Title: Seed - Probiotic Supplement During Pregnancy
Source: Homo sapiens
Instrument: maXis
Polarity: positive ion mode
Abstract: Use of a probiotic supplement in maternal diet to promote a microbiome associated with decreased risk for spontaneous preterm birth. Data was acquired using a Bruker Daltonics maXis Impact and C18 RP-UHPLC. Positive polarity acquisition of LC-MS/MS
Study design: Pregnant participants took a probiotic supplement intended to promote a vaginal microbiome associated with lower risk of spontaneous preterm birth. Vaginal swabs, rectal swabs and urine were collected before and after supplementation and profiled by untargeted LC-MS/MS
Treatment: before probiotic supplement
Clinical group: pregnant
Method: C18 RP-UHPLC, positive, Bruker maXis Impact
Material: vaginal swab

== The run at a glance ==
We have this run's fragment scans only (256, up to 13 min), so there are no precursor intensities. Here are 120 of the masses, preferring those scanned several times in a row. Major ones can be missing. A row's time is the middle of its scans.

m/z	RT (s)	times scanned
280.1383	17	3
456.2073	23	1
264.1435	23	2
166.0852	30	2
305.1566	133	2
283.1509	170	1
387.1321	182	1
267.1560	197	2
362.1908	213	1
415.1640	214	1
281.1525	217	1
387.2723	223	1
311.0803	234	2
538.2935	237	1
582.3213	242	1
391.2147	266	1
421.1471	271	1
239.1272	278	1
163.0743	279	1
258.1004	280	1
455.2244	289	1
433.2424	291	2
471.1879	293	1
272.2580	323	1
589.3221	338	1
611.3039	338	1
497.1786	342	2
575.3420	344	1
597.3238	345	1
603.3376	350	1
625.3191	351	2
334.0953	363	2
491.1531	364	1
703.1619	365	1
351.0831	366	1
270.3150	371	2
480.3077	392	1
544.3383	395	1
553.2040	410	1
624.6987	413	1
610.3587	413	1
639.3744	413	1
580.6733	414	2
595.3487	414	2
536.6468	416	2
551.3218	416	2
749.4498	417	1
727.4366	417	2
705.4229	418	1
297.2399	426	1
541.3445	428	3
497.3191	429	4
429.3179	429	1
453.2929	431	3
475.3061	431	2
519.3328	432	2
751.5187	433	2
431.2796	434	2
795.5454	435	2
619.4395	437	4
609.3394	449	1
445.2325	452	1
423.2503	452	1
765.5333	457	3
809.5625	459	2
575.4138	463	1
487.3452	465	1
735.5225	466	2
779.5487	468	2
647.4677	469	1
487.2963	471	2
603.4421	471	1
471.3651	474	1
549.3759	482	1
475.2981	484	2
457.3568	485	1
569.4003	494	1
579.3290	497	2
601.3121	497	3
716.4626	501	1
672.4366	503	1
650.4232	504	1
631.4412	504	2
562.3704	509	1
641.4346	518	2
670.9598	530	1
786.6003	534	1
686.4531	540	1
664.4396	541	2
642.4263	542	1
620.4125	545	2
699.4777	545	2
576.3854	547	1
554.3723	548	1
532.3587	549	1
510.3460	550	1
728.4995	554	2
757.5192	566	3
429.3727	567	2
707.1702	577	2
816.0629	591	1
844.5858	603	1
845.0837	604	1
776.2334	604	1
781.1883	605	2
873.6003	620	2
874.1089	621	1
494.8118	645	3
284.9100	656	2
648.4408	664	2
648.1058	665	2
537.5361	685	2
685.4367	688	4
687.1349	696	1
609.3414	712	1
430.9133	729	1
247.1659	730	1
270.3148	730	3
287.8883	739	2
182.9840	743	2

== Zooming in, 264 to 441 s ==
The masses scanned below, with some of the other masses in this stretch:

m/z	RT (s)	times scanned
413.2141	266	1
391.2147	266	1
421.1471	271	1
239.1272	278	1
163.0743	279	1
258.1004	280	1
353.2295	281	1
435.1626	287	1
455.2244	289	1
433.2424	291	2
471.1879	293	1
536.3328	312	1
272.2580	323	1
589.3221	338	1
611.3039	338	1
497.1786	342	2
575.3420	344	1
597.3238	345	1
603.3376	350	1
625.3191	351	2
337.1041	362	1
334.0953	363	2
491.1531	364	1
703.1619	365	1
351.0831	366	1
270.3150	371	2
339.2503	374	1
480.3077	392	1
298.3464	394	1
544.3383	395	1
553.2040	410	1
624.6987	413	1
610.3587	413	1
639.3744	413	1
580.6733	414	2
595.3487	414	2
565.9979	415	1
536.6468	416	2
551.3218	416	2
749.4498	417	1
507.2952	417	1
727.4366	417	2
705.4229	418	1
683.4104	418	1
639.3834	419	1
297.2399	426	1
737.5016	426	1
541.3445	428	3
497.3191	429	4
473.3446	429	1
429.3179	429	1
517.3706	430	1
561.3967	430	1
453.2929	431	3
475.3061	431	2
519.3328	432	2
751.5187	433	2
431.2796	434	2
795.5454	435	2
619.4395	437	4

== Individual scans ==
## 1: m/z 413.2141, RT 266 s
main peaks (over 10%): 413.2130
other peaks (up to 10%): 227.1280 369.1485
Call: Best ion formula, uncertain: C19H34NaO8+.
Annotated peaks:
369.1485 = C16H26NaO8+ (C3H8 lost)
413.2130 = C19H34NaO8+ (precursor)

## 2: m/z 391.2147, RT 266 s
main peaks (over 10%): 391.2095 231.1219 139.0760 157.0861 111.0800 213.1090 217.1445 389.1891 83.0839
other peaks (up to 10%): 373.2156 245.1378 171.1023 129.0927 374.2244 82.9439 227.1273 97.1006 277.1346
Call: By mass alone: 97.1006 C7H13+, 83.0839 C6H11+.

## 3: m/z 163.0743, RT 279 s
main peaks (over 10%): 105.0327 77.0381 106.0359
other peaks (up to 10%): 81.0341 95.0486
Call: Best ion formula, uncertain: C10H11O2+. A better scan would help confirm this.
Annotated peaks:
77.0381 = C6H5+ (C4H6O2 lost)
81.0341 = C5H5O+ (C5H6O lost)
95.0486 = C6H7O+ (C4H4O lost)
105.0327 = C7H5O+ (C3H6O lost)
Possible structures for C10H10O2 [M+H]+ (probability):
Benzoylacetone, CC(=O)CC(=O)c1ccccc1 (0.19)
other (0.81)

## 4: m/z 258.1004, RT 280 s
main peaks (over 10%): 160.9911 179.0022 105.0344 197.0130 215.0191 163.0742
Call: Reads as metal adduct ion.

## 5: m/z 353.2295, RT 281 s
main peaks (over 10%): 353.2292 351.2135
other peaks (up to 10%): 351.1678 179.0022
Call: Best ion formula, uncertain: C18H34NaO5+.

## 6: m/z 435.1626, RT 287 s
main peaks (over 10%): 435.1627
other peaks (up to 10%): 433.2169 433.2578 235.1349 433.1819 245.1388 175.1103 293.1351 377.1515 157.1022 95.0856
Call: Best ion formula, uncertain: C20H28NaO9+. A better scan would help confirm this.

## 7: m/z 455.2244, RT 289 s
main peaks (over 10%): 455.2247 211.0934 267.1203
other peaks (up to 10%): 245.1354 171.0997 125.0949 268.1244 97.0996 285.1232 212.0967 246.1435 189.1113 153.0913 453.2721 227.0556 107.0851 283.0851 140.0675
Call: Best ion formula, uncertain: C21H36NaO9+.
Annotated peaks:
97.0996 = C7H13+
153.0913 = C9H13O2+
171.0997 = C7H16NaO3+
189.1113 = C9H17O4+
211.0934 = C9H16NaO4+
455.2247 = C21H36NaO9+ (precursor)

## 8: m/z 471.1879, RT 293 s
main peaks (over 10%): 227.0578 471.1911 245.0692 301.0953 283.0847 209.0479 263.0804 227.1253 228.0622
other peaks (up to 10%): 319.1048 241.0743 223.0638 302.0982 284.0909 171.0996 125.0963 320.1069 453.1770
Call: Candidate ion formulas, none certain: C23H27N4O7+, score 0.23; C21H32N2O8P+, score 0.13.

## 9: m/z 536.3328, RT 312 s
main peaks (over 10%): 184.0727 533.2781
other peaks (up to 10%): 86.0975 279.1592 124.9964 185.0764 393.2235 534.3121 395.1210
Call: Likely the lipid PC 18:1 (C26H50NO8P, [M+H]+).
Annotated peaks:
86.0975 = C5H12N+
184.0727 = C5H15NO4P+
279.1592 = C16H23O4+

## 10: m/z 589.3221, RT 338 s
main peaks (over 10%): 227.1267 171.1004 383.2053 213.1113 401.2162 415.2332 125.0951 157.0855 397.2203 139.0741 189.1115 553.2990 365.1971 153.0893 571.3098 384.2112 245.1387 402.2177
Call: Best ion formula, uncertain: C29H49O12+.
Annotated peaks:
125.0951 = C8H13O+
139.0741 = C8H11O2+
157.0855 = C8H13O3+
171.1004 = C9H15O3+
189.1115 = C9H17O4+
213.1113 = C11H17O4+
227.1267 = C12H19O4+
245.1387 = C12H21O5+
365.1971 = C20H29O6+
383.2053 = C20H31O7+
397.2203 = C21H33O7+
401.2162 = C20H33O8+
415.2332 = C21H35O8+
553.2990 = C29H45O10+ (2 H2O lost)
571.3098 = C29H47O11+ (H2O lost)

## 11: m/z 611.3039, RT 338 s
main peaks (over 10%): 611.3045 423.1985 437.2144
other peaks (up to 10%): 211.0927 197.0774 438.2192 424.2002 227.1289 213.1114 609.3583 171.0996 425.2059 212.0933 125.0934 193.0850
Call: Best ion formula, uncertain: C29H48NaO12+.
Annotated peaks:
125.0934 = C6H14NaO+
171.0996 = C7H16NaO3+
197.0774 = C8H14NaO4+
211.0927 = C9H16NaO4+
227.1289 = C12H19O4+
611.3045 = C29H48NaO12+ (precursor)

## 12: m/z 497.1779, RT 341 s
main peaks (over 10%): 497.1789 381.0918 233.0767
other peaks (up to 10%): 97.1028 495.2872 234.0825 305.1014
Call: Ion C25H30NaO9+, likely [M+Na]+ of C25H30O9; structure open.
Annotated peaks:
97.1028 = C7H13+
233.0767 = C11H14NaO4+
381.0918 = C19H18NaO7+
497.1789 = C25H30NaO9+ (precursor)

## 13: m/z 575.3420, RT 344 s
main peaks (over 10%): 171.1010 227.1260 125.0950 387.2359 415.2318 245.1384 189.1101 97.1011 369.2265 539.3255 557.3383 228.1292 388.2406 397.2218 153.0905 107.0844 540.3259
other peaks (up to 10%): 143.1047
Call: Best ion formula, uncertain: C29H51O11+.
Annotated peaks:
97.1011 = C7H13+
107.0844 = C8H11+
125.0950 = C8H13O+
153.0905 = C9H13O2+
171.1010 = C9H15O3+
227.1260 = C12H19O4+
245.1384 = C12H21O5+
369.2265 = C20H33O6+
387.2359 = C20H35O7+
397.2218 = C21H33O7+
415.2318 = C21H35O8+
539.3255 = C29H47O9+ (2 H2O lost)
557.3383 = C29H49O10+ (H2O lost)

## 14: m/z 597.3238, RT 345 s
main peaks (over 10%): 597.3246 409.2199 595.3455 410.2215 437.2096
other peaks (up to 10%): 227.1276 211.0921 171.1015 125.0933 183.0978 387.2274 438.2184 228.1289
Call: Best ion formula, uncertain: C29H50NaO11+.
Annotated peaks:
125.0933 = C6H14NaO+
171.1015 = C9H15O3+
183.0978 = C8H16NaO3+
211.0921 = C9H16NaO4+
387.2274 = C16H35O10+
597.3246 = C29H50NaO11+ (precursor)

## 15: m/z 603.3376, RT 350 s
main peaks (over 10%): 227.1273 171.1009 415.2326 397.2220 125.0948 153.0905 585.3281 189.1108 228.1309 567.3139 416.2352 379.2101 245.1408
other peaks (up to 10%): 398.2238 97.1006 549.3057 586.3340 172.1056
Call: Best ion formula, uncertain: C30H51O12+.
Annotated peaks:
97.1006 = C7H13+
125.0948 = C8H13O+
153.0905 = C9H13O2+
171.1009 = C9H15O3+
189.1108 = C9H17O4+
227.1273 = C12H19O4+
245.1408 = C12H21O5+
379.2101 = C21H31O6+
397.2220 = C21H33O7+
415.2326 = C21H35O8+
549.3057 = C30H45O9+ (3 H2O lost)
567.3139 = C30H47O10+ (2 H2O lost)
585.3281 = C30H49O11+ (H2O lost)

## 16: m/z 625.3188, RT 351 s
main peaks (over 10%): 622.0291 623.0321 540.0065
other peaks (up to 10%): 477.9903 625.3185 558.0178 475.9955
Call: The ion is C30H50NaO12+. Another ion of the same compound would help confirm this. Some main peaks are unassigned, so the spectrum may be mixed.

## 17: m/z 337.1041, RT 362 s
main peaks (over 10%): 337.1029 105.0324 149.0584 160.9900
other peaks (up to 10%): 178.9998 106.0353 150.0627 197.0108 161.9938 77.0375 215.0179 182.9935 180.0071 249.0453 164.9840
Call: Likely Diethylene glycol dibenzoate, O=C(OCCOCCOC(=O)c1ccccc1)c1ccccc1 (C18H18O5, [M+Na]+).
Possible structures for C18H18O5 [M+Na]+ (probability):
Diethylene glycol dibenzoate, O=C(OCCOCCOC(=O)c1ccccc1)c1ccccc1 (0.85)
other (0.15)

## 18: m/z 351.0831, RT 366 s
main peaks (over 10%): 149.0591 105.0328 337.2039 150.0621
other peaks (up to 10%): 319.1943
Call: Ion C18H16NaO6+, likely [M+Na]+ of C18H16O6; structure open. A better scan would help confirm this.

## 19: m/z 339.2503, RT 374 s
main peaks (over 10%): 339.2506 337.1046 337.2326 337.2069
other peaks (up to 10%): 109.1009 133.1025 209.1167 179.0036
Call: The ion is C18H36NaO4+. Another ion of the same compound would help confirm this.

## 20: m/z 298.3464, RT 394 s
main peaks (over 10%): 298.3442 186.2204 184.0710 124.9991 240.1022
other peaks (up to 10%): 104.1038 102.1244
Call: Best ion formula, uncertain: C20H44N+.
Annotated peaks:
186.2204 = C12H28N+
298.3442 = C20H44N+ (precursor)

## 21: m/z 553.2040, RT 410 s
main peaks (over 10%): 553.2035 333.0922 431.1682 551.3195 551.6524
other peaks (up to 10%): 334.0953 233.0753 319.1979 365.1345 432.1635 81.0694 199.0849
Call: Best ion formula, uncertain: C28H34NaO10+. A better scan would help confirm this.
Annotated peaks:
333.0922 = C15H18NaO7+
365.1345 = C20H22NaO5+
553.2035 = C28H34NaO10+ (precursor)
Possible structures for C28H34O10 [M+Na]+ (probability):
bis[2-(2-benzoyloxyethoxy)ethyl] hexanedioate, O=C(CCCCC(=O)OCCOCCOC(=O)c1ccccc1)OCCOCCOC(=O)c1ccccc1 (0.34)
other (0.66)

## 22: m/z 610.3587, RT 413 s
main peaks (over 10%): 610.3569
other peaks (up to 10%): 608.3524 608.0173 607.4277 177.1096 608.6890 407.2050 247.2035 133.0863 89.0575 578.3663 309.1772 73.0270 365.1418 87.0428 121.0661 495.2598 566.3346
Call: By mass alone: 87.0428 C4H7O2+, 73.0270 C3H5O2+.

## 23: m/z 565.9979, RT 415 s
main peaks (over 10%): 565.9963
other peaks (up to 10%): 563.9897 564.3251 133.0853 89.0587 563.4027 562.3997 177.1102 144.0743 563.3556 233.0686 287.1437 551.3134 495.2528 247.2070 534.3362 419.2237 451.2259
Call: By mass alone: 89.0587 C4H9O2+.

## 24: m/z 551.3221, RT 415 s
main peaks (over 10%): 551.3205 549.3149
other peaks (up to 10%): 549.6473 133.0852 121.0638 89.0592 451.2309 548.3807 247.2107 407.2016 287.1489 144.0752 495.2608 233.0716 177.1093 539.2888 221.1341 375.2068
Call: Losses from the precursor: C4H8 to 495.2608. By mass alone: 144.0752 C5H10N3O2+, 89.0592 C4H9O2+.

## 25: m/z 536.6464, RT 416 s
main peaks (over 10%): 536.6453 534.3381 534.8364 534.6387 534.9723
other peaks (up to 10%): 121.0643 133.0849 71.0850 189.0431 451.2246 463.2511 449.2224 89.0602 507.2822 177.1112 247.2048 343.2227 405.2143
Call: By mass alone: 89.0602 C4H9O2+, 71.0850 C5H11+.

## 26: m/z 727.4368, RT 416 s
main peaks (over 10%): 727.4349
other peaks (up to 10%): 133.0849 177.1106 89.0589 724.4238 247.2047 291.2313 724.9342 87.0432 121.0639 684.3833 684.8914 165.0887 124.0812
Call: By mass alone: 89.0589 C4H9O2+, 87.0432 C4H7O2+.

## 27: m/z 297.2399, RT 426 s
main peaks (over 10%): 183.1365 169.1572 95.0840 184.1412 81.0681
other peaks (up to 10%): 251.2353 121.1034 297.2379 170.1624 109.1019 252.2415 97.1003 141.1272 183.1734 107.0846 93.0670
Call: Ion C18H33O3+, likely [M+H]+ of C18H32O3; structure open.
Annotated peaks:
81.0681 = C6H9+
95.0840 = C7H11+
97.1003 = C7H13+
109.1019 = C8H13+
141.1272 = C9H17O+
169.1572 = C11H21O+
183.1365 = C11H19O2+
251.2353 = C17H31O+ (CH2O2 lost)

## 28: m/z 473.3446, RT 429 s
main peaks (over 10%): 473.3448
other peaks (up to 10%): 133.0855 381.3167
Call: Best ion formula, uncertain: C24H50NaO7+. A better scan would help confirm this.
Possible structures for C24H50O7 [M+Na]+ (probability):
Hexaethylene glycol monododecyl ether, CCCCCCCCCCCCOCCOCCOCCOCCOCCOCCO (0.34)
other (0.66)

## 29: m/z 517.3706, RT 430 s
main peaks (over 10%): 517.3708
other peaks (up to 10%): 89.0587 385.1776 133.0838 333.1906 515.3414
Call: Best ion formula, uncertain: C26H54NaO8+.

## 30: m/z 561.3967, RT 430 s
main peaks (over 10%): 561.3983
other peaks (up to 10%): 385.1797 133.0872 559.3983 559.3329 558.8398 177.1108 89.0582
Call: Best ion formula, uncertain: C28H58NaO9+. A better scan would help confirm this.

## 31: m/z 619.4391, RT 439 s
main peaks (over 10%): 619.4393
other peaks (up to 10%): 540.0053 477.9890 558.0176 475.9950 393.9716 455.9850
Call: The ion is C31H64NaO10+. Another ion of the same compound would help confirm this.

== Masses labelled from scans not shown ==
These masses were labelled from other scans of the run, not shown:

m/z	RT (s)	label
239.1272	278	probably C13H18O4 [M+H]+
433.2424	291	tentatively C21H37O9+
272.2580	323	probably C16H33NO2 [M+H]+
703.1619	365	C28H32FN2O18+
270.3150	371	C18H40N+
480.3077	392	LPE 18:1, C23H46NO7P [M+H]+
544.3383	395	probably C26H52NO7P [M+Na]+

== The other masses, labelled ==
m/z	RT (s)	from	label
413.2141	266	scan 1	tentatively C19H34NaO8+
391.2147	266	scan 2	no label
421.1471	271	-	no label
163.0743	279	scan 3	tentatively C10H11O2+
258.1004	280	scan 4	probably a metal adduct ion
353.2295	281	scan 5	tentatively C18H34NaO5+
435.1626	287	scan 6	tentatively C20H28NaO9+
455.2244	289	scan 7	tentatively C21H36NaO9+
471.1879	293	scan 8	no label
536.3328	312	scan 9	likely PC 18:1, C26H50NO8P [M+H]+
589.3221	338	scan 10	tentatively C29H49O12+
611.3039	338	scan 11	tentatively C29H48NaO12+
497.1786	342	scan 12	probably C25H30O9 [M+Na]+
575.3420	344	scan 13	tentatively C29H51O11+
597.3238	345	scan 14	tentatively C29H50NaO11+
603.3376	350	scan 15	tentatively C30H51O12+
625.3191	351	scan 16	probably C30H50NaO12+ (the spectrum may be mixed)
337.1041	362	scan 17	likely Diethylene glycol dibenzoate, C18H18O5 [M+Na]+, usually a lab contaminant
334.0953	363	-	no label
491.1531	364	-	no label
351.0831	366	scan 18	probably C18H16O6 [M+Na]+
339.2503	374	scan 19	probably C18H36NaO4+
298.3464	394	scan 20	tentatively C20H44N+
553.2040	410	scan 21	tentatively C28H34NaO10+
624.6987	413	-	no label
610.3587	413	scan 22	no label
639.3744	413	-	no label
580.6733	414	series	probably a PEG-type polymer or detergent, in a series 44.026 Da apart in neutral mass
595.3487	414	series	probably a PEG-type polymer or detergent, in a series 44.026 Da apart in neutral mass
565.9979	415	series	probably a PEG-type polymer or detergent, in a series 44.026 Da apart in neutral mass
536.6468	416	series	probably a PEG-type polymer or detergent, in a series 44.026 Da apart in neutral mass
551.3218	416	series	probably a PEG-type polymer or detergent, in a series 44.026 Da apart in neutral mass
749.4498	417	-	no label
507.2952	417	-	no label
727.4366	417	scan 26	no label
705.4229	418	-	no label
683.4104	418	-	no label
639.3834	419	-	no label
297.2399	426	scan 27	probably C18H32O3 [M+H]+
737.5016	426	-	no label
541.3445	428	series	probably a PEG-type polymer or detergent, in a series 44.026 Da apart in neutral mass
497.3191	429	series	probably a PEG-type polymer or detergent, in a series 44.026 Da apart in neutral mass
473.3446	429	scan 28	tentatively C24H50NaO7+
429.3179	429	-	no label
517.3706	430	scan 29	tentatively C26H54NaO8+
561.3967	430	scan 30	tentatively C28H58NaO9+
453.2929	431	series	probably a PEG-type polymer or detergent, in a series 44.026 Da apart in neutral mass
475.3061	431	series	probably a PEG-type polymer or detergent, in a series 44.026 Da apart in neutral mass
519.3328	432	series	probably a PEG-type polymer or detergent, in a series 44.026 Da apart in neutral mass
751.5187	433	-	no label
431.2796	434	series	probably a PEG-type polymer or detergent, in a series 44.026 Da apart in neutral mass
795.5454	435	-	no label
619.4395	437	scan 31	probably C31H64NaO10+